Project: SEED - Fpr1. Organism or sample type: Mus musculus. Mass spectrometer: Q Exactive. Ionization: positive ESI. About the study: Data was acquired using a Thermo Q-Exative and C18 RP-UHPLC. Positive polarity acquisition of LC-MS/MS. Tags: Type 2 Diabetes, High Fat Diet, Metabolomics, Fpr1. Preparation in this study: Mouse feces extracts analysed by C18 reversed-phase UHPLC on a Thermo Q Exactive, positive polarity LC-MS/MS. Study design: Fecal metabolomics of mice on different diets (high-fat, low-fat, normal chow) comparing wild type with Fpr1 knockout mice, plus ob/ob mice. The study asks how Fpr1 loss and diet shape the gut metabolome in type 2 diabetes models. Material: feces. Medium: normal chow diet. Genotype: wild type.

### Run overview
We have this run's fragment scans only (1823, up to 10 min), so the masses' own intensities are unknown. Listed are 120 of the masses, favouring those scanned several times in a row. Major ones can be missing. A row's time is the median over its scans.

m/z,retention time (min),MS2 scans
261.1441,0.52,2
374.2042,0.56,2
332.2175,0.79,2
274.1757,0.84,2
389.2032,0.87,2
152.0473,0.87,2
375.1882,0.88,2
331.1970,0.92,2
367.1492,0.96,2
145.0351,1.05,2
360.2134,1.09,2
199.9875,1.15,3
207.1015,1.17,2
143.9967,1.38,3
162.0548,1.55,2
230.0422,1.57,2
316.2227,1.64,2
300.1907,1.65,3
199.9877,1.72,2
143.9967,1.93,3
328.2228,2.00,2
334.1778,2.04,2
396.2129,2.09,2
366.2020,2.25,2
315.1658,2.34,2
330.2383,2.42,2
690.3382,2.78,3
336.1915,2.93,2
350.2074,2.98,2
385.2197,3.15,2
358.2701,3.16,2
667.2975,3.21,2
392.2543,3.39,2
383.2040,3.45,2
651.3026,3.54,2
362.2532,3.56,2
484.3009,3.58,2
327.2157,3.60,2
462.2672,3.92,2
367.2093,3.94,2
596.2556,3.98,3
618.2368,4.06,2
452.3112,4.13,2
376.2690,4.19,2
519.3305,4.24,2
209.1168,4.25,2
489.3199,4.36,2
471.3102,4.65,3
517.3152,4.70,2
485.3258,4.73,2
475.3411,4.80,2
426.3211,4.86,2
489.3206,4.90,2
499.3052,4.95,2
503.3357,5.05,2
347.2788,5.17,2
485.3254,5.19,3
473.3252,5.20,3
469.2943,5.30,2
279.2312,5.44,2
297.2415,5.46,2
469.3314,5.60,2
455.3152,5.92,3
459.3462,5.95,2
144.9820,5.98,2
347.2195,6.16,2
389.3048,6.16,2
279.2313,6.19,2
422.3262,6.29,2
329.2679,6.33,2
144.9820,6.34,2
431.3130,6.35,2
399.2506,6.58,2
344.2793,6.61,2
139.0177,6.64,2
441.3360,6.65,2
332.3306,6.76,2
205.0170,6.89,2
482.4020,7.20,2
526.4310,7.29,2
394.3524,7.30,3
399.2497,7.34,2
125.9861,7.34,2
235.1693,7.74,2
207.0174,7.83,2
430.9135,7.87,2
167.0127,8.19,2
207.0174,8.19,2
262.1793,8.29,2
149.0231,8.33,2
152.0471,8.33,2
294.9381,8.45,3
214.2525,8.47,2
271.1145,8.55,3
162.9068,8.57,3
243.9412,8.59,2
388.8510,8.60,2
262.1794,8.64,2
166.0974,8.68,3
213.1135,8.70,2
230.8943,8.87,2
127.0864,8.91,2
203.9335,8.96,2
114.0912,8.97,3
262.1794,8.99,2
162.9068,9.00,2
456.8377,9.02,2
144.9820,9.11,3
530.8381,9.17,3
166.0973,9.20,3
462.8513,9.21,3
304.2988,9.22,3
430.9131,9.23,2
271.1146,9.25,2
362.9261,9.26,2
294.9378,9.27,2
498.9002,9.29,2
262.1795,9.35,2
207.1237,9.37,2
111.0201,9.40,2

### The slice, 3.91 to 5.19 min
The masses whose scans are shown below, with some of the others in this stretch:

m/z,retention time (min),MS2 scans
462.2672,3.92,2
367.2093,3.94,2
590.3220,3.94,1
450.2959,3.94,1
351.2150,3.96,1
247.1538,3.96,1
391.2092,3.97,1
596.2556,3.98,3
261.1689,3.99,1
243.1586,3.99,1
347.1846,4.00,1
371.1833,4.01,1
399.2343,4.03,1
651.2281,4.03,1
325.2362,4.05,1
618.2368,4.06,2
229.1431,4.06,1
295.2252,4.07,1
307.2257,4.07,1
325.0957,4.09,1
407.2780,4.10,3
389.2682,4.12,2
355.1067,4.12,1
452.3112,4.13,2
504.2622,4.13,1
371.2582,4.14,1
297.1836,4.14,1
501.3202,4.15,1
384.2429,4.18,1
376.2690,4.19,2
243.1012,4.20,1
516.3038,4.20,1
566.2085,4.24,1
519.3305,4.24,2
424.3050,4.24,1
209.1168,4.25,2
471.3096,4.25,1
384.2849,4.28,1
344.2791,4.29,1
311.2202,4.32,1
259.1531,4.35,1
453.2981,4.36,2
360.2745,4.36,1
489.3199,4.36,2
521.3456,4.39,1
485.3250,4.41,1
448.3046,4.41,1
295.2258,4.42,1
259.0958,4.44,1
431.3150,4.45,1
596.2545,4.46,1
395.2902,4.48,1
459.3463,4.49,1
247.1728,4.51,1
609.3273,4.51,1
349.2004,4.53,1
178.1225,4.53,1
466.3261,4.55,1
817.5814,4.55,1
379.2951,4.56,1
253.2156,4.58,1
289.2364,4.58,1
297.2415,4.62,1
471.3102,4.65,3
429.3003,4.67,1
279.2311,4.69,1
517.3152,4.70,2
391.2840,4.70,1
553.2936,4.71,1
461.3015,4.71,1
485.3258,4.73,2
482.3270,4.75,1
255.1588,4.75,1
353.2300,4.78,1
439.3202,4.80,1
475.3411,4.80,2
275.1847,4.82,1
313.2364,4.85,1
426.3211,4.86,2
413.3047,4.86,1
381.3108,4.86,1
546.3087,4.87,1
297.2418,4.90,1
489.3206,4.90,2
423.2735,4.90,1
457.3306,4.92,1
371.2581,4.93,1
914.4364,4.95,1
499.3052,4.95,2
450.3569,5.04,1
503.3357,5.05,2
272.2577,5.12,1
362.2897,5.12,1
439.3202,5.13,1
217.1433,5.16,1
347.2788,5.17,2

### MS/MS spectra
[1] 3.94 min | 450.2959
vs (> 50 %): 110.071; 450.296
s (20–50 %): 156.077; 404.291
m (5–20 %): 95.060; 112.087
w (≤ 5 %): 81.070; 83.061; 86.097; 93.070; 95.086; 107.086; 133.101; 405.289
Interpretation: Ion C24H40N3O5+, likely [M+H]+ of C24H39N3O5; structure open. Estimated probability 0.76. Likely class: Carboxylic acids and derivatives.
Peaks:
  81.070 C6H9+
  83.061 C4H7N2+
  86.097 C5H12N+
  93.070 C7H9+
  95.060 C5H7N2+
  95.086 C7H11+
  107.086 C8H11+
  110.071 C5H8N3+
  112.087 C5H10N3+
  133.101 C10H13+
  156.077 C6H10N3O2+
  404.291 C23H38N3O3+
  450.296 C24H40N3O5+ (precursor)

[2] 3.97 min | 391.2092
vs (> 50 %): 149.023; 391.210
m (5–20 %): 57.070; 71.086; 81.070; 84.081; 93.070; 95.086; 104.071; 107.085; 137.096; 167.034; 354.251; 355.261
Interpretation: Ion C20H32NaO6+, likely [M+Na]+ of C20H32O6; structure open. Estimated probability 0.93.
Peaks:
  57.070 C4H9+
  71.086 C5H11+
  81.070 C6H9+
  93.070 C7H9+
  95.086 C7H11+
  107.085 C8H11+
  137.096 C9H13O+
  149.023 C8H5O3+
  167.034 C8H7O4+
  391.210 C20H32NaO6+ (precursor)

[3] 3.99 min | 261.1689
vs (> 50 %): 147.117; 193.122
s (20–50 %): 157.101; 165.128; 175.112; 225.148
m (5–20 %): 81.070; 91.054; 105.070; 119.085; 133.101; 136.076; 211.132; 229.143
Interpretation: Ion C13H25O5+, likely [M+H]+ of C13H24O5; structure open. Estimated probability 0.98.
Peaks:
  81.070 C6H9+
  91.054 C7H7+
  105.070 C8H9+
  119.085 C9H11+
  133.101 C10H13+
  147.117 C11H15+
  157.101 C12H13+
  165.128 C11H17O+
  175.112 C12H15O+
  193.122 C12H17O2+
  211.132 C12H19O3+
  225.148 C13H21O3+
  229.143 C12H21O4+
Ranked candidates for C13H24O5 [M+H]+:
  0.08 COC(=O)CCCCCCCCC(O)CC(=O)O (in silico)
  0.04 3-methoxydodecanedioic acid, COC(CCCCCCCCC(=O)O)CC(=O)O
  0.88 something else

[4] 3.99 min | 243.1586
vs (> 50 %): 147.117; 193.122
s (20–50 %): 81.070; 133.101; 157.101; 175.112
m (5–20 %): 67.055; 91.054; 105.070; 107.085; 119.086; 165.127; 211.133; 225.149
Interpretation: Appears at about the same time as scan 3, and together they fit one molecule, C13H24O5, as [M+H]+ there and [M+H-H2O]+ here. That would make the ion C13H23O4+.
Peaks:
  67.055 C5H7+
  81.070 C6H9+
  91.054 C7H7+
  105.070 C8H9+
  107.085 C8H11+
  119.086 C9H11+
  133.101 C10H13+
  147.117 C11H15+
  157.101 C12H13+
  165.127 C11H17O+
  175.112 C12H15O+
  193.122 C12H17O2+
  211.133 C12H19O3+
  225.149 C13H21O3+

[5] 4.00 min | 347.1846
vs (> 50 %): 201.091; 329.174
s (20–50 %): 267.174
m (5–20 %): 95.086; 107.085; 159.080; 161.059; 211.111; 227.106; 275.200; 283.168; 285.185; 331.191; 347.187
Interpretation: Composition C20H27O5+; not identified further. Estimated probability 1.00.
Peaks:
  95.086 C7H11+
  107.085 C8H11+
  159.080 C11H11O+
  161.059 C10H9O2+
  201.091 C13H13O2+
  211.111 C15H15O+
  227.106 C15H15O2+
  267.174 C19H23O+
  275.200 C18H27O2+
  285.185 C19H25O2+
  329.174 C20H25O4+
  347.187 C20H27O5+ (precursor)

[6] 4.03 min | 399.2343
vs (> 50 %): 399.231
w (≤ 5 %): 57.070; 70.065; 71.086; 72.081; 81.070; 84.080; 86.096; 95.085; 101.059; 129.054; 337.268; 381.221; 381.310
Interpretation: Low-mass fragments fit 95.085 C7H11+, 86.096 C5H12N+, 84.080 C5H10N+, 81.070 C6H9+, 72.081 C4H10N+, 71.086 C5H11+, 70.065 C4H8N+, 57.070 C4H9+.

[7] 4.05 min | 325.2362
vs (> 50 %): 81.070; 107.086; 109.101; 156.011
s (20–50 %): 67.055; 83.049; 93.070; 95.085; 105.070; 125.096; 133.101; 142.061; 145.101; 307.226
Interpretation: Precursor loses H2O to 307.226. Low-mass fragments fit 142.061 C5H8N3O2+, 133.101 C10H13+, 125.096 C8H13O+, 109.101 C8H13+, 107.086 C8H11+, 105.070 C8H9+, 95.085 C7H11+, 93.070 C7H9+, 83.049 C5H7O+, 81.070 C6H9+, 67.055 C5H7+.

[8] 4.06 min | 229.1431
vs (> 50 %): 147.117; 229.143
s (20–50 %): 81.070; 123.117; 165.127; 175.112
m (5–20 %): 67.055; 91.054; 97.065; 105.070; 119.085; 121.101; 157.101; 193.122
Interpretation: Lipid FA 12:2;O2 (C12H20O4, [M+H]+), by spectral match. The places of the oxygens and of any double bond are not determined.
Peaks:
  67.055 C5H7+
  81.070 C6H9+
  91.054 C7H7+
  97.065 C6H9O+
  105.070 C8H9+
  119.085 C9H11+
  121.101 C9H13+
  123.117 C9H15+
  147.117 C11H15+
  157.101 C12H13+
  165.127 C11H17O+
  175.112 C12H15O+
  193.122 C12H17O2+
  229.143 C12H21O4+ (precursor)

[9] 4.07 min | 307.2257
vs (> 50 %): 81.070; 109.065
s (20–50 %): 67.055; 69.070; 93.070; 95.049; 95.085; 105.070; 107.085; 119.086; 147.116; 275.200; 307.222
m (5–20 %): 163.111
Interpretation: Composition C19H31O3+; not identified further. Estimated probability 0.99.
Peaks:
  67.055 C5H7+
  69.070 C5H9+
  81.070 C6H9+
  93.070 C7H9+
  95.049 C6H7O+
  95.085 C7H11+
  105.070 C8H9+
  107.085 C8H11+
  109.065 C7H9O+
  119.086 C9H11+
  147.116 C11H15+
  163.111 C11H15O+
  275.200 C18H27O2+

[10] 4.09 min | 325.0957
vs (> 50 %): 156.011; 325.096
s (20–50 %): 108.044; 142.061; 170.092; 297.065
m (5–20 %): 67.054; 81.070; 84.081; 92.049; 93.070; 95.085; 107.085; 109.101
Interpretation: Ion C13H17N4O4S+, likely [M+H]+ of C13H16N4O4S; structure open. Estimated probability 0.94. Likely class: Benzene and substituted derivatives.
Peaks:
  67.054 C5H7+
  81.070 C6H9+
  84.081 C5H10N+
  92.049 C6H6N+
  93.070 C7H9+
  95.085 C7H11+
  107.085 C8H11+
  108.044 C6H6NO+
  109.101 C8H13+
  142.061 C5H8N3O2+
  156.011 C6H6NO2S+
  170.092 C7H12N3O2+
  297.065 C11H13N4O4S+
  325.096 C13H17N4O4S+ (precursor)
Ranked candidates for C13H16N4O4S [M+H]+:
  0.09 CCOc1nc(NS(=O)(=O)c2ccc(N)cc2)cc(OC)n1 (in silico)
  0.05 CCOc1cc(NS(=O)(=O)c2ccc(N)cc2)nc(OC)n1 (in silico)
  0.03 CCOc1cc(OC)nc(NS(=O)(=O)c2ccc(N)cc2)n1 (in silico)
  0.83 something else

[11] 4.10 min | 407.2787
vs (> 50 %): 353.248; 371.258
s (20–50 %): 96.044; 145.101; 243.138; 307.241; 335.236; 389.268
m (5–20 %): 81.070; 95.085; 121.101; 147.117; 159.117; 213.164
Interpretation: [M+H]+ of C24H38O5; probably 3-alpha-7-beta-12-keto, CC(CCC(=O)O)C1CCC2C3C(O)CC4CC(O)CCC4(C)C3CC(=O)C12C or a near isomer. Estimated probability 0.77. Likely class: Steroids and steroid derivatives.
Peaks:
  81.070 C6H9+
  95.085 C7H11+
  121.101 C9H13+
  145.101 C11H13+
  147.117 C11H15+
  159.117 C12H15+
  213.164 C16H21+
  307.241 C23H31+
  335.236 C24H31O+
  353.248 C24H33O2+
  371.258 C24H35O3+
  389.268 C24H37O4+
Ranked candidates for C24H38O5 [M+H]+:
  0.31 3-alpha-7-beta-12-keto, CC(CCC(=O)O)C1CCC2C3C(O)CC4CC(O)CCC4(C)C3CC(=O)C12C
  0.06 3alpha,12beta-Dihydroxy-11-oxo-5beta-cholan-24-oic Acid, CC(CCC(=O)O)C1CCC2C3CCC4CC(O)CCC4(C)C3C(=O)C(O)C12C
  0.05 CC(CCC(=O)O)C1CC(=O)C2C3CCC4CC(O)CCC4(C)C3CC(O)C12C
  0.58 something else

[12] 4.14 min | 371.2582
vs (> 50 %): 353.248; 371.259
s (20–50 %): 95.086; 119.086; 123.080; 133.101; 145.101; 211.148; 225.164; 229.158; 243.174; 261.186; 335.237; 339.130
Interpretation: Appears at about the same time as scan 11, and together they fit one molecule, C24H38O5, as [M+H]+ there and [M+H-2H2O]+ here. That would make the ion C24H35O3+.
Peaks:
  95.086 C7H11+
  119.086 C9H11+
  123.080 C8H11O+
  133.101 C10H13+
  145.101 C11H13+
  211.148 C16H19+
  225.164 C17H21+
  229.158 C16H21O+
  243.174 C17H23O+
  261.186 C17H25O2+
  335.237 C24H31O+
  353.248 C24H33O2+
  371.259 C24H35O3+ (precursor)

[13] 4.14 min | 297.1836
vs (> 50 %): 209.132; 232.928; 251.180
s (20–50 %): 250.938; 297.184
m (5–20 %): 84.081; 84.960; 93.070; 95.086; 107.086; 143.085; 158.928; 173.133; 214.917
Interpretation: Composition C20H25O2+; not identified further. Estimated probability 0.99.
Peaks:
  93.070 C7H9+
  95.086 C7H11+
  107.086 C8H11+
  143.085 C11H11+
  173.133 C13H17+
  209.132 C16H17+
  251.180 C19H23+
  297.184 C20H25O2+ (precursor)
Ranked candidates for C20H24O2 [M+H]+:
  0.29 CC(C)c1ccc2c(c1)CCC1C3=C(CCC21C)C(=O)OC3
  0.71 something else

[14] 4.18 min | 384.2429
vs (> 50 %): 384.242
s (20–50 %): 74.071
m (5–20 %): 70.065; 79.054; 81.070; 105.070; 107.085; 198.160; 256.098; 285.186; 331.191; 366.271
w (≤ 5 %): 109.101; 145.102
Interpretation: Low-mass fragments fit 145.102 C11H13+, 109.101 C8H13+, 107.085 C8H11+, 105.070 C8H9+, 81.070 C6H9+, 79.054 C6H7+, 74.071 C2H8N3+, 70.065 C4H8N+.

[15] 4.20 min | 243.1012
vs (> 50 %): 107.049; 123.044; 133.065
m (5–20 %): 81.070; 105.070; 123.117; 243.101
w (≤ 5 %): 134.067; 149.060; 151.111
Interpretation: [M+H]+, C15H14O3, Oc1ccc(C2COc3cc(O)ccc3C2)cc1, Equol [level 2] Isomers are not excluded. Belongs to Phenylpropanoids and polyketides / Isoflavonoids.
Peaks:
  81.070 C6H9+
  105.070 C8H9+
  107.049 C7H7O+ hydroxybenzyl
  123.044 C7H7O2+
  133.065 C9H9O+
  149.060 C9H9O2+ (*C1COc2cc(O)ccc2C1)
  243.101 C15H15O3+ (precursor)

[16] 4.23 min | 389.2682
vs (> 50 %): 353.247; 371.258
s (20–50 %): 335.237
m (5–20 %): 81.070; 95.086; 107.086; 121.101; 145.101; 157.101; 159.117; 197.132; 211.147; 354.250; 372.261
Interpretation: Composition C24H37O4+; not identified further. Estimated probability 1.00. Likely class: Steroids and steroid derivatives.
Peaks:
  81.070 C6H9+
  95.086 C7H11+
  107.086 C8H11+
  121.101 C9H13+
  145.101 C11H13+
  157.101 C12H13+
  159.117 C12H15+
  197.132 C15H17+
  211.147 C16H19+
  335.237 C24H31O+
  353.247 C24H33O2+
  371.258 C24H35O3+

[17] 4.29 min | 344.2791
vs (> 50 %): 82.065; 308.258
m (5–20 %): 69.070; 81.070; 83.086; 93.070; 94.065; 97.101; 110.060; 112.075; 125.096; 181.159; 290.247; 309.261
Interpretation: Composition C19H38NO4+; not identified further. Estimated probability 0.99.
Peaks:
  69.070 C5H9+
  81.070 C6H9+
  82.065 C5H8N+
  83.086 C6H11+
  93.070 C7H9+
  94.065 C6H8N+
  97.101 C7H13+
  110.060 C6H8NO+
  112.075 C6H10NO+
  125.096 C8H13O+
  181.159 C12H21O+
  290.247 C19H32NO+
  308.258 C19H34NO2+

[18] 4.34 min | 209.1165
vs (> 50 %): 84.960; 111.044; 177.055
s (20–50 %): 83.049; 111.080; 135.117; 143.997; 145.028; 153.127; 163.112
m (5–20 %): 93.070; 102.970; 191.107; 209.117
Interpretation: Composition C12H17O3+; not identified further. Estimated probability 1.00.
Peaks:
  83.049 C5H7O+
  93.070 C7H9+
  111.044 C6H7O2+
  111.080 C7H11O+
  135.117 C10H15+
  153.127 C10H17O+
  163.112 C11H15O+
  191.107 C12H15O2+
  209.117 C12H17O3+ (precursor)

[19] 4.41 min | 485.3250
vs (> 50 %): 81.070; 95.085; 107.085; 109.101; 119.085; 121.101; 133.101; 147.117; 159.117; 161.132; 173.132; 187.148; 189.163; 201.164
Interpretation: Level 3: related to the [M+H-H2O]+ ion of Asiatic Acid, CC1CCC2(C(=O)O)CCC3(C)C(=CCC4C5(C)CC(O)C(O)C(C)(CO)C5CCC43C)C2C1C, with +O -H2 (+13.9793 Da). 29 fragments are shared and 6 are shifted. That gives C30H45O5+. Likely change: CH2 oxidized to a carbonyl. The formula is firmer than the structure.
Peaks:
  81.070 C6H9+
  95.085 C7H11+
  107.085 C8H11+
  109.101 C8H13+
  119.085 C9H11+
  121.101 C9H13+
  133.101 C10H13+
  147.117 C11H15+
  159.117 C12H15+
  161.132 C12H17+
  173.132 C13H17+
  187.148 C14H19+
  189.163 C14H21+
  201.164 C15H21+

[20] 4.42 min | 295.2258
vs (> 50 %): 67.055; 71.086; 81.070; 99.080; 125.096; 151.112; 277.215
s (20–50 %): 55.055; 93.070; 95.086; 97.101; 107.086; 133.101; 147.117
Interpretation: Composition C18H31O3+; not identified further. Estimated probability 1.00.
Peaks:
  55.055 C4H7+
  67.055 C5H7+
  71.086 C5H11+
  81.070 C6H9+
  93.070 C7H9+
  95.086 C7H11+
  97.101 C7H13+
  99.080 C6H11O+
  107.086 C8H11+
  125.096 C8H13O+
  133.101 C10H13+
  147.117 C11H15+
  151.112 C10H15O+
  277.215 C18H29O2+

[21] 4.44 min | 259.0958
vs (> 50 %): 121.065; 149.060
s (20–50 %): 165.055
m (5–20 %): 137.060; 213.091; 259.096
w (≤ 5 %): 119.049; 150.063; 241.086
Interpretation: O-Desmethylangolensin, CC(C(=O)c1ccc(O)cc1O)c1ccc(O)cc1; C15H14O4, [M+H]+. No standard was run. Estimated probability 0.97.
Peaks:
  119.049 C8H7O+
  121.065 C8H9O+ (*C(C)c1ccc(O)cc1)
  137.060 C8H9O2+
  149.060 C9H9O2+ (*C(=O)C(C)c1ccc(O)cc1)
  165.055 C9H9O3+ (*C(C)C(=O)c1ccc(O)cc1O)
  213.091 C14H13O2+
  259.096 C15H15O4+ (precursor)
Ranked candidates for C15H14O4 [M+H]+:
  0.97 O-Desmethylangolensin, CC(C(=O)c1ccc(O)cc1O)c1ccc(O)cc1
  0.03 something else

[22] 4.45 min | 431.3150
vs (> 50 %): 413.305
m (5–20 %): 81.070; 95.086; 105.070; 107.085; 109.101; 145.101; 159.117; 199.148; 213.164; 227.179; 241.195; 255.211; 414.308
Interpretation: Composition C27H43O4+; not identified further. Estimated probability 1.00.
Peaks:
  81.070 C6H9+
  95.086 C7H11+
  105.070 C8H9+
  107.085 C8H11+
  109.101 C8H13+
  145.101 C11H13+
  159.117 C12H15+
  199.148 C15H19+
  213.164 C16H21+
  227.179 C17H23+
  241.195 C18H25+
  255.211 C19H27+
  413.305 C27H41O3+

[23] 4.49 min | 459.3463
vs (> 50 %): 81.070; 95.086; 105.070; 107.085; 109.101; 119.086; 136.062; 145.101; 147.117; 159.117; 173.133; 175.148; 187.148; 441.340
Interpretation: Ion C29H47O4+, likely [M+H]+ of C29H46O4; structure open. Estimated probability 0.78.
Peaks:
  81.070 C6H9+
  95.086 C7H11+
  105.070 C8H9+
  107.085 C8H11+
  109.101 C8H13+
  119.086 C9H11+
  145.101 C11H13+
  147.117 C11H15+
  159.117 C12H15+
  173.133 C13H17+
  175.148 C13H19+
  187.148 C14H19+

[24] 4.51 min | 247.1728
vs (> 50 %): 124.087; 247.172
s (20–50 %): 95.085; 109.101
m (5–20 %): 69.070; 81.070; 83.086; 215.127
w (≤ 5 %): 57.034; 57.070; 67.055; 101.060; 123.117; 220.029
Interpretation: Low-mass fragments fit 83.086 C6H11+, 69.070 C5H9+.

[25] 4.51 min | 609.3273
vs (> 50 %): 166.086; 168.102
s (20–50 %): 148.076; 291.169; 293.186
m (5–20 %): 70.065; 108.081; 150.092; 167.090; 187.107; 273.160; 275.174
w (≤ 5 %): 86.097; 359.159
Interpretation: Composition C33H45N4O7+; not identified further. Estimated probability 0.96. Likely class: Tetrapyrroles and derivatives.
Peaks:
  70.065 C4H8N+
  86.097 C5H12N+
  108.081 C7H10N+
  148.076 C9H10NO+
  150.092 C9H12NO+
  166.086 C9H12NO2+
  168.102 C9H14NO2+
  187.107 C8H15N2O3+
  273.160 C16H21N2O2+
  291.169 C16H23N2O3+
  293.186 C16H25N2O3+

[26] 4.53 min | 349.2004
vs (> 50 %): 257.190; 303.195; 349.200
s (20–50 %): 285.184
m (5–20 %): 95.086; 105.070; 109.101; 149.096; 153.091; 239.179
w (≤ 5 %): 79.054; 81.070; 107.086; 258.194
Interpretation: Ion C20H29O5+, likely [M+H]+ of C20H28O5; structure open. Estimated probability 0.94.
Peaks:
  79.054 C6H7+
  81.070 C6H9+
  95.086 C7H11+
  105.070 C8H9+
  107.086 C8H11+
  109.101 C8H13+
  149.096 C10H13O+
  153.091 C9H13O2+
  239.179 C18H23+
  257.190 C18H25O+
  285.184 C19H25O2+
  303.195 C19H27O3+
  349.200 C20H29O5+ (precursor)
Ranked candidates for C20H28O5 [M+H]+:
  0.14 Gibberellin A53, C=C1CC23CC1(O)CCC2C1(C)CCCC(C)(C(=O)O)C1C3C(=O)O
  0.09 C=C1C(=O)OC23CCC4C(C)(C(=O)O)CCCC4(C)C2CCC1(O)C3
  0.77 something else

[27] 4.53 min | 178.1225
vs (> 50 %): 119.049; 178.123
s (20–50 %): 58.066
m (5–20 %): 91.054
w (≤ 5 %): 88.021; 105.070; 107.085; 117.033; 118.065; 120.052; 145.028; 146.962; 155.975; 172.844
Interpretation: Composition C11H16NO+; not identified further. Estimated probability 1.00.
Peaks:
  58.066 C3H8N+
  91.054 C7H7+
  119.049 C8H7O+
  178.123 C11H16NO+ (precursor)
Ranked candidates for C11H16NO [M]+:
  0.34 (3-formylphenyl)methyl-trimethylazanium, C[N+](C)(C)Cc1cccc(C=O)c1
  0.27 (2-formylphenyl)methyl-trimethylazanium, C[N+](C)(C)Cc1ccccc1C=O
  0.16 trimethyl(phenacyl)azanium, C[N+](C)(C)CC(=O)c1ccccc1
  0.04 (4-formylphenyl)methyl-trimethylazanium, C[N+](C)(C)Cc1ccc(C=O)cc1
  0.19 something else

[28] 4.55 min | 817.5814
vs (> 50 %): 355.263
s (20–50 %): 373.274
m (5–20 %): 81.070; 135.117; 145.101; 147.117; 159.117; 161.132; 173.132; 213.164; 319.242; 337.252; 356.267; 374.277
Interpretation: Composition C48H81O10+; not identified further. Estimated probability 1.00. Likely class: Steroids and steroid derivatives.
Peaks:
  81.070 C6H9+
  135.117 C10H15+
  145.101 C11H13+
  147.117 C11H15+
  159.117 C12H15+
  161.132 C12H17+
  173.132 C13H17+
  213.164 C16H21+
  319.242 C24H31+
  337.252 C24H33O+
  355.263 C24H35O2+
  373.274 C24H37O3+

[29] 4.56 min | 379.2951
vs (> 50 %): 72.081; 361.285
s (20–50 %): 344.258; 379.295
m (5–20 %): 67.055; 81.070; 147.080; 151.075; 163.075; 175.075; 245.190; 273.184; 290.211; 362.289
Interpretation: Ion C22H39N2O3+, likely [M+H]+ of C22H38N2O3; structure open. Estimated probability 0.89.
Peaks:
  67.055 C5H7+
  72.081 C4H10N+
  81.070 C6H9+
  147.080 C10H11O+
  151.075 C9H11O2+
  163.075 C10H11O2+
  175.075 C11H11O2+
  245.190 C17H25O+
  290.211 C18H28NO2+
  344.258 C22H34NO2+
  361.285 C22H37N2O2+
  379.295 C22H39N2O3+ (precursor)

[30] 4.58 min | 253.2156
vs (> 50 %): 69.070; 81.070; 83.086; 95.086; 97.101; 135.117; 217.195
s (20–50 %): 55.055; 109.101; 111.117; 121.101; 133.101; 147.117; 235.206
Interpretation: Composition C16H29O2+; not identified further. Estimated probability 1.00. Likely class: Fatty Acyls.
Peaks:
  55.055 C4H7+
  69.070 C5H9+
  81.070 C6H9+
  83.086 C6H11+
  95.086 C7H11+
  97.101 C7H13+
  109.101 C8H13+
  111.117 C8H15+
  121.101 C9H13+
  133.101 C10H13+
  135.117 C10H15+
  217.195 C16H25+
  235.206 C16H27O+

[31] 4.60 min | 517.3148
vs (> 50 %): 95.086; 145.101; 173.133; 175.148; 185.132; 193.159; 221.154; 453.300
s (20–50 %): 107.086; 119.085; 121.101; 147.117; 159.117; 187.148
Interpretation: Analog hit: ilexgeninA | CC1CCC2(C(=O)O)CCC3(C)C(=CCC4C5(C)CCC(O)C(C)(C(=O)O)C5CCC43C)C2C1(C)O | [M+H]+ | delta +13.9793 | +O -H2. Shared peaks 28, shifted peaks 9. Likely C30H44O7, observed as [M+H]+. Probably CH2 oxidized to a carbonyl; the site is not known. The link is tentative.
Peaks:
  95.086 C7H11+
  107.086 C8H11+
  119.085 C9H11+
  121.101 C9H13+
  145.101 C11H13+
  147.117 C11H15+
  159.117 C12H15+
  173.133 C13H17+
  175.148 C13H19+
  185.132 C14H17+
  187.148 C14H19+
  193.159 C13H21O+
  221.154 C14H21O2+
  453.300 C29H41O4+

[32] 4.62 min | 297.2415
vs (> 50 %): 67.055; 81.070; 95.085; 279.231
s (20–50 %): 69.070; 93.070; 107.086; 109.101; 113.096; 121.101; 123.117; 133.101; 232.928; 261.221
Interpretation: Composition C18H33O3+; not identified further. Estimated probability 1.00.
Peaks:
  67.055 C5H7+
  69.070 C5H9+
  81.070 C6H9+
  93.070 C7H9+
  95.085 C7H11+
  107.086 C8H11+
  109.101 C8H13+
  113.096 C7H13O+
  121.101 C9H13+
  123.117 C9H15+
  133.101 C10H13+
  261.221 C18H29O+
  279.231 C18H31O2+

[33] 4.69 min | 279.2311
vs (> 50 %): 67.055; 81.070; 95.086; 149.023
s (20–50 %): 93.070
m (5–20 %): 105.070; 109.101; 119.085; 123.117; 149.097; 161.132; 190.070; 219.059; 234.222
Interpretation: Composition C18H31O2+; not identified further. Estimated probability 1.00. Likely class: Fatty Acyls.
Peaks:
  67.055 C5H7+
  81.070 C6H9+
  93.070 C7H9+
  95.086 C7H11+
  105.070 C8H9+
  109.101 C8H13+
  119.085 C9H11+
  123.117 C9H15+
  149.097 C10H13O+
  161.132 C12H17+

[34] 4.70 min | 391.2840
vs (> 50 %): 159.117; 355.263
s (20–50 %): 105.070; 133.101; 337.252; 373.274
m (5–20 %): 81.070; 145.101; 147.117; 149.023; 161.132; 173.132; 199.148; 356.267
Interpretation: Ion C24H39O4+, likely [M+H]+ of C24H38O4; structure open. Estimated probability 0.81. Likely class: Steroids and steroid derivatives.
Peaks:
  81.070 C6H9+
  105.070 C8H9+
  133.101 C10H13+
  145.101 C11H13+
  147.117 C11H15+
  149.023 C8H5O3+
  159.117 C12H15+
  161.132 C12H17+
  173.132 C13H17+
  199.148 C15H19+
  337.252 C24H33O+
  355.263 C24H35O2+
  373.274 C24H37O3+
Ranked candidates for C24H38O4 [M+H]+:
  0.09 CC(CCC(=O)O)C1CCC2C3CC(=O)C4CC(O)CCC4(C)C3CCC12C
  0.05 3beta,7beta-Dihydroxychol-5-en-24-oic Acid, CC(CCC(=O)O)C1CCC2C3C(O)C=C4CC(O)CCC4(C)C3CCC12C
  0.86 something else

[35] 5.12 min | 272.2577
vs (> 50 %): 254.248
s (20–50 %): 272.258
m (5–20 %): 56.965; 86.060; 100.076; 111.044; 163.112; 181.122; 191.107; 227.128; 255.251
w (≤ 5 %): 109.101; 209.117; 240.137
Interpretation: Ion C16H34NO2+, likely [M+H]+ of C16H33NO2; structure open. This scan alone may not settle the call. Estimated probability 0.90.
Peaks:
  86.060 C4H8NO+
  100.076 C5H10NO+
  109.101 C8H13+
  254.248 C16H32NO+
  272.258 C16H34NO2+ (precursor)

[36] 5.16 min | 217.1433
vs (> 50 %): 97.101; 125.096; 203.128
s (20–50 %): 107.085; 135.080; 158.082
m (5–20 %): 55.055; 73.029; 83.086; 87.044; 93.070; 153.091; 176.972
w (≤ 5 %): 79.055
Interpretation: [M+H]+ of C11H20O4; best candidate, uncertain: Dimethyl azelate, COC(=O)CCCCCCCC(=O)OC. Estimated probability 0.70. Likely class: Fatty Acyls.
Peaks:
  55.055 C4H7+
  73.029 C3H5O2+
  79.055 C6H7+
  83.086 C6H11+
  87.044 C4H7O2+
  93.070 C7H9+
  97.101 C7H13+
  107.085 C8H11+
  125.096 C8H13O+
  135.080 C9H11O+
  153.091 C9H13O2+
  203.128 C10H19O4+
Ranked candidates for C11H20O4 [M+H]+:
  0.70 Dimethyl azelate, COC(=O)CCCCCCCC(=O)OC
  0.04 10-Methoxy-10-oxodecanoic acid, COC(=O)CCCCCCCCC(=O)O
  0.26 something else

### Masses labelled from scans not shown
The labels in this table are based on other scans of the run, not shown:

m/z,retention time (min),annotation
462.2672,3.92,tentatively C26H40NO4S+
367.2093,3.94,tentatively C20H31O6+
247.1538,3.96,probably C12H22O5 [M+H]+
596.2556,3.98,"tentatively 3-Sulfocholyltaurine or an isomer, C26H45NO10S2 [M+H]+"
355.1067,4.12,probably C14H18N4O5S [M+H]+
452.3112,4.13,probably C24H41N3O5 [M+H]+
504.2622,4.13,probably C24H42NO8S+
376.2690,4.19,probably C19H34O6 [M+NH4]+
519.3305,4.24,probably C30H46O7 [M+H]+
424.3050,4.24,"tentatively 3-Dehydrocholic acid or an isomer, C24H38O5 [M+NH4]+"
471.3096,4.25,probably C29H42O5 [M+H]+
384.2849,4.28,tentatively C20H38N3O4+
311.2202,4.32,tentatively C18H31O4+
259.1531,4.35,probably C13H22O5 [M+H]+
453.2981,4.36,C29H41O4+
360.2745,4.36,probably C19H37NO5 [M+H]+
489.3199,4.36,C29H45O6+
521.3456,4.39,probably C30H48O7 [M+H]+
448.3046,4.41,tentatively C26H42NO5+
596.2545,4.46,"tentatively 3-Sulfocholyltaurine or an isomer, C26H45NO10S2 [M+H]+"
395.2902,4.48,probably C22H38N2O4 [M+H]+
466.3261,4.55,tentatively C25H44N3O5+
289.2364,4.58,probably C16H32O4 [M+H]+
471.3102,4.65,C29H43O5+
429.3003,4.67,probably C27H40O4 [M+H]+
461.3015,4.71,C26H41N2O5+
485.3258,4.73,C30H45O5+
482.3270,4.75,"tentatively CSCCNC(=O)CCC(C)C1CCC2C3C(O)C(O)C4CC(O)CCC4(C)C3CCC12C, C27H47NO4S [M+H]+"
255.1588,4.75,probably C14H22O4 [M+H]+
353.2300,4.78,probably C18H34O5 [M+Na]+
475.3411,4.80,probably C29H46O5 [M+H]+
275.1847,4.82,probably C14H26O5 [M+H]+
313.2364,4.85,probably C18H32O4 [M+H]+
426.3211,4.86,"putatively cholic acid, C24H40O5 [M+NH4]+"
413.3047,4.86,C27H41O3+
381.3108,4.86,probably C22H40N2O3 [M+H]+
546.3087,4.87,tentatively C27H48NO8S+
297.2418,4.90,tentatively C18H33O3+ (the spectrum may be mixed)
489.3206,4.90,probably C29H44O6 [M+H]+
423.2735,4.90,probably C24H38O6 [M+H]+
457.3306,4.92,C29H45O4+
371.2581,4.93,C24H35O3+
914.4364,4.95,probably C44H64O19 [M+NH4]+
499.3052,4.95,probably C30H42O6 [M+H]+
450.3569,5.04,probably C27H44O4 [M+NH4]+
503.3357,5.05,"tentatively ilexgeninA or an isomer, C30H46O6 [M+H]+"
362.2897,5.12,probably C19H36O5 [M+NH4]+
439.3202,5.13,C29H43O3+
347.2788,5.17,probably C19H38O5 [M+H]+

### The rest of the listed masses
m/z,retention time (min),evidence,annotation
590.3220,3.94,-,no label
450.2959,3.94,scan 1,probably C24H39N3O5 [M+H]+
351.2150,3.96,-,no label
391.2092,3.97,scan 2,probably C20H32O6 [M+Na]+
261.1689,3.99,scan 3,probably C13H24O5 [M+H]+
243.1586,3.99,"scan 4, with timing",probably [M+H-H2O]+ of the molecule that gives 261.1689 (C13H24O5)
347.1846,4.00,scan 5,C20H27O5+
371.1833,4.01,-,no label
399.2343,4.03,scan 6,no label
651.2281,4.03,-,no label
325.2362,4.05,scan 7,no label
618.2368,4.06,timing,probably [M+Na]+ of the molecule that gives 596.2556 (tentatively 3-Sulfocholyltaurine or an isomer)
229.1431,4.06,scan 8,"putatively FA 12:2;O2, C12H20O4 [M+H]+"
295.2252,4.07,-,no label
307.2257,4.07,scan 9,C19H31O3+
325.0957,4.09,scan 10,probably C13H16N4O4S [M+H]+
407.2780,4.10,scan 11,"likely 3-alpha-7-beta-12-keto or an isomer, C24H38O5 [M+H]+"
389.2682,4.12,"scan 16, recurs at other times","C24H37O4+ (perhaps background, or a peak's tail)"
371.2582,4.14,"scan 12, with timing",probably [M+H-2H2O]+ of the molecule that gives 407.2780 (likely 3-alpha-7-beta-12-keto or an isomer)
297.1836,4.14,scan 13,C20H25O2+
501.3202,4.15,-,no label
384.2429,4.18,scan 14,no label
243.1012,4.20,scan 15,"putatively Equol, C15H14O3 [M+H]+"
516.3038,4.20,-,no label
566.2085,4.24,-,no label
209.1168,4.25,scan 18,C12H17O3+
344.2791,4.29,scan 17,C19H38NO4+
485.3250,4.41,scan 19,C30H45O5+
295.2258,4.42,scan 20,C18H31O3+
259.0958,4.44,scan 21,"O-Desmethylangolensin, C15H14O4 [M+H]+"
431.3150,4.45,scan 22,C27H43O4+
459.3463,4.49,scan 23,probably C29H46O4 [M+H]+
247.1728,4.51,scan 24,no label
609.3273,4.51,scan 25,C33H45N4O7+
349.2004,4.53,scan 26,probably C20H28O5 [M+H]+
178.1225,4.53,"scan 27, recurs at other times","C11H16NO+ (perhaps background, or a peak's tail)"
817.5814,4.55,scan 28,C48H81O10+
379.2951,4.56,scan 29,probably C22H38N2O3 [M+H]+
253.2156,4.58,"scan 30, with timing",probably [M+H-2H2O]+ of the molecule that gives 289.2364 (C16H32O4)
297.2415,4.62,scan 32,C18H33O3+
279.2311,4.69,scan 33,C18H31O2+
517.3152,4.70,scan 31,probably C30H44O7 [M+H]+
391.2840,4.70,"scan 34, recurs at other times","probably C24H38O4 [M+H]+ (perhaps background, or a peak's tail)"
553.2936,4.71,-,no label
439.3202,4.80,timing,probably [M+H-2H2O]+ of the molecule that gives 475.3411 (C29H46O5)
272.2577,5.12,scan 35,probably C16H33NO2 [M+H]+
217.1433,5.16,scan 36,"tentatively Dimethyl azelate, C11H20O4 [M+H]+"

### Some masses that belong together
- At 3.98 min, 2 masses probably come from one molecule, tentatively 3-Sulfocholyltaurine or an isomer (C26H45NO10S2): 596.2556 [M+H]+ and 618.2368 [M+Na]+.
- At 3.99 min, 2 masses probably come from one molecule, C13H24O5: 261.1689 [M+H]+ and 243.1586 [M+H-H2O]+.
- At 4.10 min, 2 masses probably come from one molecule, likely 3-alpha-7-beta-12-keto or an isomer (C24H38O5): 407.2780 [M+H]+ and 371.2582 [M+H-2H2O]+.
- At 4.58 min, 2 masses probably come from one molecule, C16H32O4: 289.2364 [M+H]+ and 253.2156 [M+H-2H2O]+.
- At 4.80 min, 2 masses probably come from one molecule, C29H46O5: 475.3411 [M+H]+ and 439.3202 [M+H-2H2O]+.